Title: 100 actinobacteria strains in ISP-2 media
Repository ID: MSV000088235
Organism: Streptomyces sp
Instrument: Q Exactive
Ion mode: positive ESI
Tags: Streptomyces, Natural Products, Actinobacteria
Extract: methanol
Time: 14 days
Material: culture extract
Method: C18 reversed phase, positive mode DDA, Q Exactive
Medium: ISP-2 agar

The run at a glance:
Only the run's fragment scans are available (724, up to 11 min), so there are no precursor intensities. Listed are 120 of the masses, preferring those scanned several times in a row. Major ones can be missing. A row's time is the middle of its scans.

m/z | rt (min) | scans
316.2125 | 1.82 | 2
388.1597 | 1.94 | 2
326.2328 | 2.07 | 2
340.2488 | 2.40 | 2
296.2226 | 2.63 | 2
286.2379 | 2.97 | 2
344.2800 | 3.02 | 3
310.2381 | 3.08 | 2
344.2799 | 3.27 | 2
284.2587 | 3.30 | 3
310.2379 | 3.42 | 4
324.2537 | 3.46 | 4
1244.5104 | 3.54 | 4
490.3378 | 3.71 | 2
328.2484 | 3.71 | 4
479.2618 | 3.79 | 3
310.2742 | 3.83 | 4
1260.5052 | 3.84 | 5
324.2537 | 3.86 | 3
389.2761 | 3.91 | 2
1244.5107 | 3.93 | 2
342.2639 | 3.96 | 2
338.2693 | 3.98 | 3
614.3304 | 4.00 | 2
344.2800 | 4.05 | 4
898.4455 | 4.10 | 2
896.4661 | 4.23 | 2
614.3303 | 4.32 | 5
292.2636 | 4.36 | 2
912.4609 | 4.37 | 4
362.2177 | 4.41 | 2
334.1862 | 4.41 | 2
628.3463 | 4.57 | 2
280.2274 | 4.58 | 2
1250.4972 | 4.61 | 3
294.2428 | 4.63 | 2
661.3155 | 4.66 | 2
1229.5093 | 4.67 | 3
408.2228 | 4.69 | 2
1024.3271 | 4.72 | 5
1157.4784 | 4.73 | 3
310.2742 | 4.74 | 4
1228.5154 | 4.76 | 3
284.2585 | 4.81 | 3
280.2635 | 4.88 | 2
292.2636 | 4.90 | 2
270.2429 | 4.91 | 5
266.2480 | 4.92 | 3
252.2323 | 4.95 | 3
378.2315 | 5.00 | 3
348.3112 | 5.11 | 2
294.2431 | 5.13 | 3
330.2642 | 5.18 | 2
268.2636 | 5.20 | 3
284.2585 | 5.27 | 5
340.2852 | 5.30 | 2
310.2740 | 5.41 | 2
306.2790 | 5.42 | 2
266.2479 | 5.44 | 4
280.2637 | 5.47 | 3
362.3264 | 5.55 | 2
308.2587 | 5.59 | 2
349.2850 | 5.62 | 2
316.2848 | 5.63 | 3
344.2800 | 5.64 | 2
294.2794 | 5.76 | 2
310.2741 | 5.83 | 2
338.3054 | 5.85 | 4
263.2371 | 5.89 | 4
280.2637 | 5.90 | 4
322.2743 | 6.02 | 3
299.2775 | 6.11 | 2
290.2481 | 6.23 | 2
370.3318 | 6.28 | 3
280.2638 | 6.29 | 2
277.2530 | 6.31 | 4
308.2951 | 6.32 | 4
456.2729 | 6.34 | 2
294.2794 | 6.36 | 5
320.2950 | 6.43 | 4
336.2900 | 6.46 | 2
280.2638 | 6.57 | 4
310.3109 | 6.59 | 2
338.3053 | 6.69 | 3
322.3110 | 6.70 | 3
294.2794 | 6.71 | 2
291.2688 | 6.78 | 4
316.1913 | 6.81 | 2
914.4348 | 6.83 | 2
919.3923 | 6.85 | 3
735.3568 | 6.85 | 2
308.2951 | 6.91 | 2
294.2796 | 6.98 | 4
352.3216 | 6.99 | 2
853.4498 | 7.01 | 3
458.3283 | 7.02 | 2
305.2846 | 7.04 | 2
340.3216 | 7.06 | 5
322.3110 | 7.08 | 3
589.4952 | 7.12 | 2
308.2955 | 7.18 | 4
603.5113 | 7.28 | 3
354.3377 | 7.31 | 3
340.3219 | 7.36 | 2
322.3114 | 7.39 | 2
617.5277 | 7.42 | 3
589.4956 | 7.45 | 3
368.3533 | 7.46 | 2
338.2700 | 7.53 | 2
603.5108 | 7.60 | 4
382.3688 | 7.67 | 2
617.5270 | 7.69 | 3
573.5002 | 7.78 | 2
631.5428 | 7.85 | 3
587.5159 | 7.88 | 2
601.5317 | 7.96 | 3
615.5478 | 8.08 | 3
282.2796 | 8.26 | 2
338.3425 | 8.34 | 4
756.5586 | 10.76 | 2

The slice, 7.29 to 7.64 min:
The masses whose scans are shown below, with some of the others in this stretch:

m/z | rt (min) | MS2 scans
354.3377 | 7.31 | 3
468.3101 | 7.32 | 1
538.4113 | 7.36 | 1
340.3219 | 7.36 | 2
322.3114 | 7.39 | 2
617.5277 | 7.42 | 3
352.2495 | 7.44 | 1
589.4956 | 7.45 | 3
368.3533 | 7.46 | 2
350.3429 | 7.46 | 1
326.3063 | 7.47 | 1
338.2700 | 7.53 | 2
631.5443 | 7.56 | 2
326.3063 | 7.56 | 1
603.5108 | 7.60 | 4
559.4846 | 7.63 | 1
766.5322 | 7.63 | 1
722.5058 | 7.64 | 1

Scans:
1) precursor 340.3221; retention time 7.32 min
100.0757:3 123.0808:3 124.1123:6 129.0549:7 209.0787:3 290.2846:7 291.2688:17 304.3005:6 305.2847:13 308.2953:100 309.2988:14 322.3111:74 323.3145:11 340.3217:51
Ion C21H42NO2+, likely [M+H]+ of C21H41NO2; structure open. Estimated probability 0.85.
Annotated peaks: 124.1123: C8H14N+; 290.2846: C20H36N+; 291.2688: C20H35O+; 304.3005: C21H38N+ loss of 2 H2O; 305.2847: C21H37O+ loss of H2O + NH3; 308.2953: C20H38NO+ loss of CH4O; 322.3111: C21H40NO+ loss of H2O; 340.3217: C21H42NO2+ (precursor)

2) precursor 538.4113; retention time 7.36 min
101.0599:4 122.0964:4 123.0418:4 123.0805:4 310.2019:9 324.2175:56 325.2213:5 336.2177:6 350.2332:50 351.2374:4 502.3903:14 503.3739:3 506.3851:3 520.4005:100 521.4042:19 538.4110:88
Ion formula probably C31H56NO6+. Estimated probability 0.63.
Annotated peaks: 122.0964: C8H12N+; 310.2019: C17H28NO4+; 324.2175: C18H30NO4+; 336.2177: C19H30NO4+; 350.2332: C20H32NO4+; 502.3903: C31H52NO4+ loss of 2 H2O; 520.4005: C31H54NO5+ loss of H2O; 538.4110: C31H56NO6+ (precursor)

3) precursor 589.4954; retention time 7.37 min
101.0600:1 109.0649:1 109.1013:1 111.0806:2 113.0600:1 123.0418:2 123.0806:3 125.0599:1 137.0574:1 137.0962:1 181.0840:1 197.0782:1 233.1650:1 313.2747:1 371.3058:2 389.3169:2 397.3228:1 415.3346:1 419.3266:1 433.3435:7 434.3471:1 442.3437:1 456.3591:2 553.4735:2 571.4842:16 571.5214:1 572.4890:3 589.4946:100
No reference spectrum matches. Tentative formulas, best first: C36H65N2O4+ 0.51. The first would be C36H64N2O4 as [M+H]+. Under C36H65N2O4+: fragment formulas: 571.4842 C36H63N2O3+, 553.4735 C36H61N2O2+, 433.3435 C26H45N2O3+, 419.3266 C25H43N2O3+, 389.3169 C24H41N2O2+, 371.3058 C24H39N2O+, 313.2747 C19H37O3+, 233.1650 C14H21N2O+, 137.0962 C9H13O+, 125.0599 C7H9O2+, 123.0806 C8H11O+, 113.0600 C6H9O2+, 111.0806 C7H11O+, 109.1013 C8H13+, 109.0649 C7H9O+, 101.0600 C5H9O2+. Mass differences fit H2O to 571.4842, 2 H2O to 553.4735.

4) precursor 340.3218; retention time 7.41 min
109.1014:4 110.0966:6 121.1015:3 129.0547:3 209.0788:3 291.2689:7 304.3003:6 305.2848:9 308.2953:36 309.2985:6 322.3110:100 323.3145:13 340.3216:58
Ion C21H42NO2+, likely [M+H]+ of C21H41NO2; structure open. Estimated probability 0.83.
Annotated peaks: 110.0966: C7H12N+; 291.2689: C20H35O+; 304.3003: C21H38N+ loss of 2 H2O; 305.2848: C21H37O+ loss of H2O + NH3; 308.2953: C20H38NO+ loss of CH4O; 322.3110: C21H40NO+ loss of H2O; 340.3216: C21H42NO2+ (precursor)

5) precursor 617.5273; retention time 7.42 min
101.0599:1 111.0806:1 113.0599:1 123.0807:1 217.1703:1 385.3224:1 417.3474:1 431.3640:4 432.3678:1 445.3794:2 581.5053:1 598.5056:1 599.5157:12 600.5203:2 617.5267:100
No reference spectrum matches. Tentative formulas, best first: C36H74O5P+ 0.46; C38H69N2O4+ 0.35; C41H70NaO2+ 0.13. Mass differences fit H2O to 599.5157. Low-mass fragments fit 123.0807 C8H11O+, 113.0599 C6H9O2+.

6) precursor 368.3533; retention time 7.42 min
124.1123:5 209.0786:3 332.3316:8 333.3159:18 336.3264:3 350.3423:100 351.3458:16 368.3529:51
Ion C23H46NO2+, likely [M+H]+ of C23H45NO2; structure open. Estimated probability 0.80.
Annotated peaks: 124.1123: C8H14N+; 332.3316: C23H42N+ loss of 2 H2O; 333.3159: C23H41O+ loss of H2O + NH3; 350.3423: C23H44NO+ loss of H2O; 368.3529: C23H46NO2+ (precursor)

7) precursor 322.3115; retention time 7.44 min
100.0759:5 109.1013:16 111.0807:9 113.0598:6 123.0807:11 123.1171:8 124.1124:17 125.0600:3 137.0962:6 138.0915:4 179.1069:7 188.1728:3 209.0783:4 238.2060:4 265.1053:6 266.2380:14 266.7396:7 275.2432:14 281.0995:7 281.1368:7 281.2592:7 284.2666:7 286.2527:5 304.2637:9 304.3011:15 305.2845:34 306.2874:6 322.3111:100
Comes out with scan 1, and together they fit one molecule, C21H41NO2, as [M+H]+ there and [M+H-H2O]+ here. That would make the ion C21H40NO+.
Annotated peaks: 100.0759: C5H10NO+; 109.1013: C8H13+; 111.0807: C7H11O+; 123.0807: C8H11O+; 123.1171: C9H15+; 124.1124: C8H14N+; 137.0962: C9H13O+; 138.0915: C8H12NO+; 304.3011: C21H38N+ loss of H2O; 305.2845: C21H37O+ loss of NH3; 322.3111: C21H40NO+ (precursor)

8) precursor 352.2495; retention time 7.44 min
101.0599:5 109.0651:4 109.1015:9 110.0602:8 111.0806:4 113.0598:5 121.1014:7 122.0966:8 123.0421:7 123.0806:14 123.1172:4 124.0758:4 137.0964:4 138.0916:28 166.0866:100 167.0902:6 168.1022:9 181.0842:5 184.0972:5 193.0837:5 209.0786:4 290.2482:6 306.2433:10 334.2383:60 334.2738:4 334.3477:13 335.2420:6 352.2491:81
Ion formula probably C20H34NO4+. Estimated probability 0.88.
Annotated peaks: 101.0599: C5H9O2+; 109.1015: C8H13+; 110.0602: C6H8NO+; 113.0598: C6H9O2+; 121.1014: C9H13+; 122.0966: C8H12N+; 123.0806: C8H11O+; 124.0758: C7H10NO+; 138.0916: C8H12NO+; 166.0866: C9H12NO2+; 168.1022: C9H14NO2+; 184.0972: C9H14NO3+; 290.2482: C19H32NO+ loss of CH2O3; 306.2433: C19H32NO2+ loss of CH2O2; 334.2383: C20H32NO3+ loss of H2O; 352.2491: C20H34NO4+ (precursor)

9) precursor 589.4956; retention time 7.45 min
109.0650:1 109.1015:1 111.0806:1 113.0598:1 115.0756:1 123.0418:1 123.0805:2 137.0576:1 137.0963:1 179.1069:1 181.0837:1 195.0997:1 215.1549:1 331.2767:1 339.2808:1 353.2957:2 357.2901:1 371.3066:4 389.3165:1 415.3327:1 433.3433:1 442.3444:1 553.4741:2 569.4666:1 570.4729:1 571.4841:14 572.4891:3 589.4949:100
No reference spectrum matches. Tentative formulas, best first: C36H65N2O4+ 0.46. Mass differences fit H2O to 571.4841, 2 H2O to 553.4741. Low-mass fragments fit 137.0963 C9H13O+, 123.0805 C8H11O+, 115.0756 C6H11O2+, 113.0598 C6H9O2+, 111.0806 C7H11O+.

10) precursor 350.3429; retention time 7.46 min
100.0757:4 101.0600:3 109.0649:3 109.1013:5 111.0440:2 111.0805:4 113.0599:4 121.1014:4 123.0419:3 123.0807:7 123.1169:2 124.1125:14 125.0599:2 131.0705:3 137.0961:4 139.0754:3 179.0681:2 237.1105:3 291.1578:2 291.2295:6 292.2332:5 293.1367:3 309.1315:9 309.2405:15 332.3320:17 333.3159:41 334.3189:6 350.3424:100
Appears at about the same time as scan 6, and together they fit one molecule, C23H45NO2, as [M+H]+ there and [M+H-H2O]+ here. That would make the ion C23H44NO+.
Annotated peaks: 100.0757: C5H10NO+; 109.0649: C7H9O+; 109.1013: C8H13+; 111.0805: C7H11O+; 121.1014: C9H13+; 123.0807: C8H11O+; 123.1169: C9H15+; 124.1125: C8H14N+; 137.0961: C9H13O+; 332.3320: C23H42N+ loss of H2O; 333.3159: C23H41O+ loss of NH3; 350.3424: C23H44NO+ (precursor)

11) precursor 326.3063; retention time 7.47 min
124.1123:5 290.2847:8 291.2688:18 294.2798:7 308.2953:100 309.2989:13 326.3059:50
Ion C20H40NO2+, likely [M+H]+ of C20H39NO2; structure open. Estimated probability 0.93.
Candidates for C20H39NO2 [M+H]+, with the chance of each: 2-amino-1-hydroxyicos-11-en-3-one, CCCCCCCCC=CCCCCCCCC(=O)C(N)CO: 0.07; CCCCCCCCCCCC1CC(O)CC2(CCCCN2)O1 (in silico): 0.03; not listed: 0.90
Annotated peaks: 124.1123: C8H14N+; 290.2847: C20H36N+ loss of 2 H2O; 291.2688: C20H35O+ loss of H2O + NH3; 294.2798: C19H36NO+ loss of CH4O; 308.2953: C20H38NO+ loss of H2O; 326.3059: C20H40NO2+ (precursor)

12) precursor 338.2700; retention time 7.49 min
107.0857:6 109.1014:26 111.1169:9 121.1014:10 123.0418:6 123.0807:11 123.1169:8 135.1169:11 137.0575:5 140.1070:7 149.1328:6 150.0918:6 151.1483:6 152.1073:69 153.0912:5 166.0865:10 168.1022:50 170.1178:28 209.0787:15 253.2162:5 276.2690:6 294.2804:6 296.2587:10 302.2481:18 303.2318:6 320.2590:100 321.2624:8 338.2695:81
Ion C20H36NO3+, likely [M+H]+ of C20H35NO3; structure open. Estimated probability 0.75.
Annotated peaks: 107.0857: C8H11+; 109.1014: C8H13+; 111.1169: C8H15+; 121.1014: C9H13+; 123.0807: C8H11O+; 123.1169: C9H15+; 135.1169: C10H15+; 140.1070: C8H14NO+; 149.1328: C11H17+; 150.0918: C9H12NO+; 151.1483: C11H19+; 152.1073: C9H14NO+; 153.0912: C9H13O2+; 166.0865: C9H12NO2+; 168.1022: C9H14NO2+; 170.1178: C9H16NO2+; 253.2162: C16H29O2+ loss of C4H7NO; 276.2690: C19H34N+ loss of CH2O3; 294.2804: C19H36NO+ loss of CO2; 296.2587: C18H34NO2+ loss of C2H2O; 302.2481: C20H32NO+ loss of 2 H2O; 303.2318: C20H31O2+ loss of H2O + NH3; 320.2590: C20H34NO2+ loss of H2O; 338.2695: C20H36NO3+ (precursor)

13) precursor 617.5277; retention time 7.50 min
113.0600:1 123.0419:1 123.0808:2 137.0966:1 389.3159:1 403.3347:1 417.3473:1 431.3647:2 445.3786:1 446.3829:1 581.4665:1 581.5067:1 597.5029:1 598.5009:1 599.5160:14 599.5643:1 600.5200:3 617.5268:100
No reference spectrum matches. Tentative formulas, best first: C38H69N2O4+ 0.40; C36H74O5P+ 0.37. Mass differences fit H2O to 599.5160. Low-mass fragments fit 123.0808 C8H11O+, 113.0600 C6H9O2+.

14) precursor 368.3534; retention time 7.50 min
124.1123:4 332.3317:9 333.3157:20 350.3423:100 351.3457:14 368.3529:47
Ion C23H46NO2+, likely [M+H]+ of C23H45NO2; structure open. Estimated probability 0.80.
Annotated peaks: 332.3317: C23H42N+ loss of 2 H2O; 333.3157: C23H41O+ loss of H2O + NH3; 350.3423: C23H44NO+ loss of H2O; 368.3529: C23H46NO2+ (precursor)

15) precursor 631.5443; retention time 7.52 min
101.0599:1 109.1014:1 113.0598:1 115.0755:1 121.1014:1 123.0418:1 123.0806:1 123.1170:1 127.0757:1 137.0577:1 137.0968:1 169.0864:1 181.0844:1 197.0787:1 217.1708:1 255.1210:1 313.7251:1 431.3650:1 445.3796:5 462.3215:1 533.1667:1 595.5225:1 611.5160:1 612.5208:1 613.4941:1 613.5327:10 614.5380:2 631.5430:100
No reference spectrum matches. Tentative formulas, best first: C37H76O5P+ 0.12. Mass differences fit H2O to 613.5327. Low-mass fragments fit 137.0968 C9H13O+, 127.0757 C7H11O2+, 123.1170 C9H15+, 123.0806 C8H11O+, 121.1014 C9H13+, 115.0755 C6H11O2+, 113.0598 C6H9O2+, 109.1014 C8H13+, 101.0599 C5H9O2+.

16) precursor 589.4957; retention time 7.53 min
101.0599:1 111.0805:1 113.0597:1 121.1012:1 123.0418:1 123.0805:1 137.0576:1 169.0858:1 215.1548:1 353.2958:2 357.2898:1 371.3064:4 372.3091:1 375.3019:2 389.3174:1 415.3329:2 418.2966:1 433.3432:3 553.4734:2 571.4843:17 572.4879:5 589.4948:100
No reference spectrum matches. Tentative formulas, best first: C36H65N2O4+ 0.39. Mass differences fit H2O to 571.4843, 2 H2O to 553.4734. Low-mass fragments fit 123.0805 C8H11O+, 111.0805 C7H11O+.

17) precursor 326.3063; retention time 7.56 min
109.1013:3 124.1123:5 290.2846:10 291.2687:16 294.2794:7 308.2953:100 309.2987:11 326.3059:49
Ion C20H40NO2+, likely [M+H]+ of C20H39NO2; structure open. Estimated probability 0.93.
Candidates for C20H39NO2 [M+H]+, with the chance of each: 2-amino-1-hydroxyicos-11-en-3-one, CCCCCCCCC=CCCCCCCCC(=O)C(N)CO: 0.07; CCCCCCCCCCCC1CC(O)CC2(CCCCN2)O1 (in silico): 0.03; not listed: 0.90
Annotated peaks: 124.1123: C8H14N+; 290.2846: C20H36N+ loss of 2 H2O; 291.2687: C20H35O+ loss of H2O + NH3; 294.2794: C19H36NO+ loss of CH4O; 308.2953: C20H38NO+ loss of H2O; 326.3059: C20H40NO2+ (precursor)

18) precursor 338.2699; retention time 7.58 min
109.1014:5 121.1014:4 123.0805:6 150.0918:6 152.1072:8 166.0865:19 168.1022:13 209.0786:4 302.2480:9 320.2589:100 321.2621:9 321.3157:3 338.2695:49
Ion C20H36NO3+, likely [M+H]+ of C20H35NO3; structure open. Estimated probability 0.76.
Annotated peaks: 109.1014: C8H13+; 123.0805: C8H11O+; 150.0918: C9H12NO+; 152.1072: C9H14NO+; 166.0865: C9H12NO2+; 168.1022: C9H14NO2+; 302.2480: C20H32NO+ loss of 2 H2O; 320.2589: C20H34NO2+ loss of H2O; 338.2695: C20H36NO3+ (precursor)

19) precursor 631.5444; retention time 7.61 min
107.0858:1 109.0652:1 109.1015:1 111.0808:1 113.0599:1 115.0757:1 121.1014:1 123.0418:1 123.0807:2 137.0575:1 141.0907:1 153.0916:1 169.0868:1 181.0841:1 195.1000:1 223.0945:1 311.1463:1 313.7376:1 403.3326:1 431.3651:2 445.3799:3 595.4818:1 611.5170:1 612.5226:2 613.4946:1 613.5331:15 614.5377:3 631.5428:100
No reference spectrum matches. Tentative formulas, best first: C37H76O5P+ 0.14. Mass differences fit H2O to 613.5331. Low-mass fragments fit 153.0916 C9H13O2+, 123.0807 C8H11O+, 121.1014 C9H13+, 115.0757 C6H11O2+, 113.0599 C6H9O2+, 111.0808 C7H11O+, 109.1015 C8H13+, 107.0858 C8H11+.

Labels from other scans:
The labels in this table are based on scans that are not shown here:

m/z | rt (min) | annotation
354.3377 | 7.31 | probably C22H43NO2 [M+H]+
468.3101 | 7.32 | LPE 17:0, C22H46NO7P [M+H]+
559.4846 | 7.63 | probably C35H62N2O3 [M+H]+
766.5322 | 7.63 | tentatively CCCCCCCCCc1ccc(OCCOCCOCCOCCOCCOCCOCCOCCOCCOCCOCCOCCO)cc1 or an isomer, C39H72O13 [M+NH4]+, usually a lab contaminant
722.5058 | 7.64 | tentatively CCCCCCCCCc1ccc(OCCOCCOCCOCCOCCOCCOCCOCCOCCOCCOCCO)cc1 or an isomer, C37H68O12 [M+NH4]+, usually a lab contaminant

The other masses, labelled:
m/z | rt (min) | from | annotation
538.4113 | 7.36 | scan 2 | tentatively C31H56NO6+
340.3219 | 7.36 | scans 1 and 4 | probably C21H41NO2 [M+H]+
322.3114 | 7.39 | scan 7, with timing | probably [M+H-H2O]+ of the molecule that gives 340.3219 (C21H41NO2)
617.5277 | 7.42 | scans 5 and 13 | not assigned
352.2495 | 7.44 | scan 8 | tentatively C20H34NO4+
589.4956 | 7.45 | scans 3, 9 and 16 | not assigned
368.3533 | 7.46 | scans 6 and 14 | probably C23H45NO2 [M+H]+
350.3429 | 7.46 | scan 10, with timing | probably [M+H-H2O]+ of the molecule that gives 368.3533 (C23H45NO2)
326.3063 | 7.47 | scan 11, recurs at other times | probably C20H39NO2 [M+H]+ (perhaps background, or a peak's tail)
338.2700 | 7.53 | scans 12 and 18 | probably C20H35NO3 [M+H]+
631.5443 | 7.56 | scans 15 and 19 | not assigned
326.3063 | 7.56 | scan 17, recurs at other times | probably C20H39NO2 [M+H]+ (perhaps background, or a peak's tail)
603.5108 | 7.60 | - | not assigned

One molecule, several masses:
- At 7.36 min, 2 masses probably come from one molecule, C21H41NO2: 340.3219 [M+H]+ and 322.3114 [M+H-H2O]+.
- At 7.46 min, 2 masses probably come from one molecule, C23H45NO2: 368.3533 [M+H]+ and 350.3429 [M+H-H2O]+.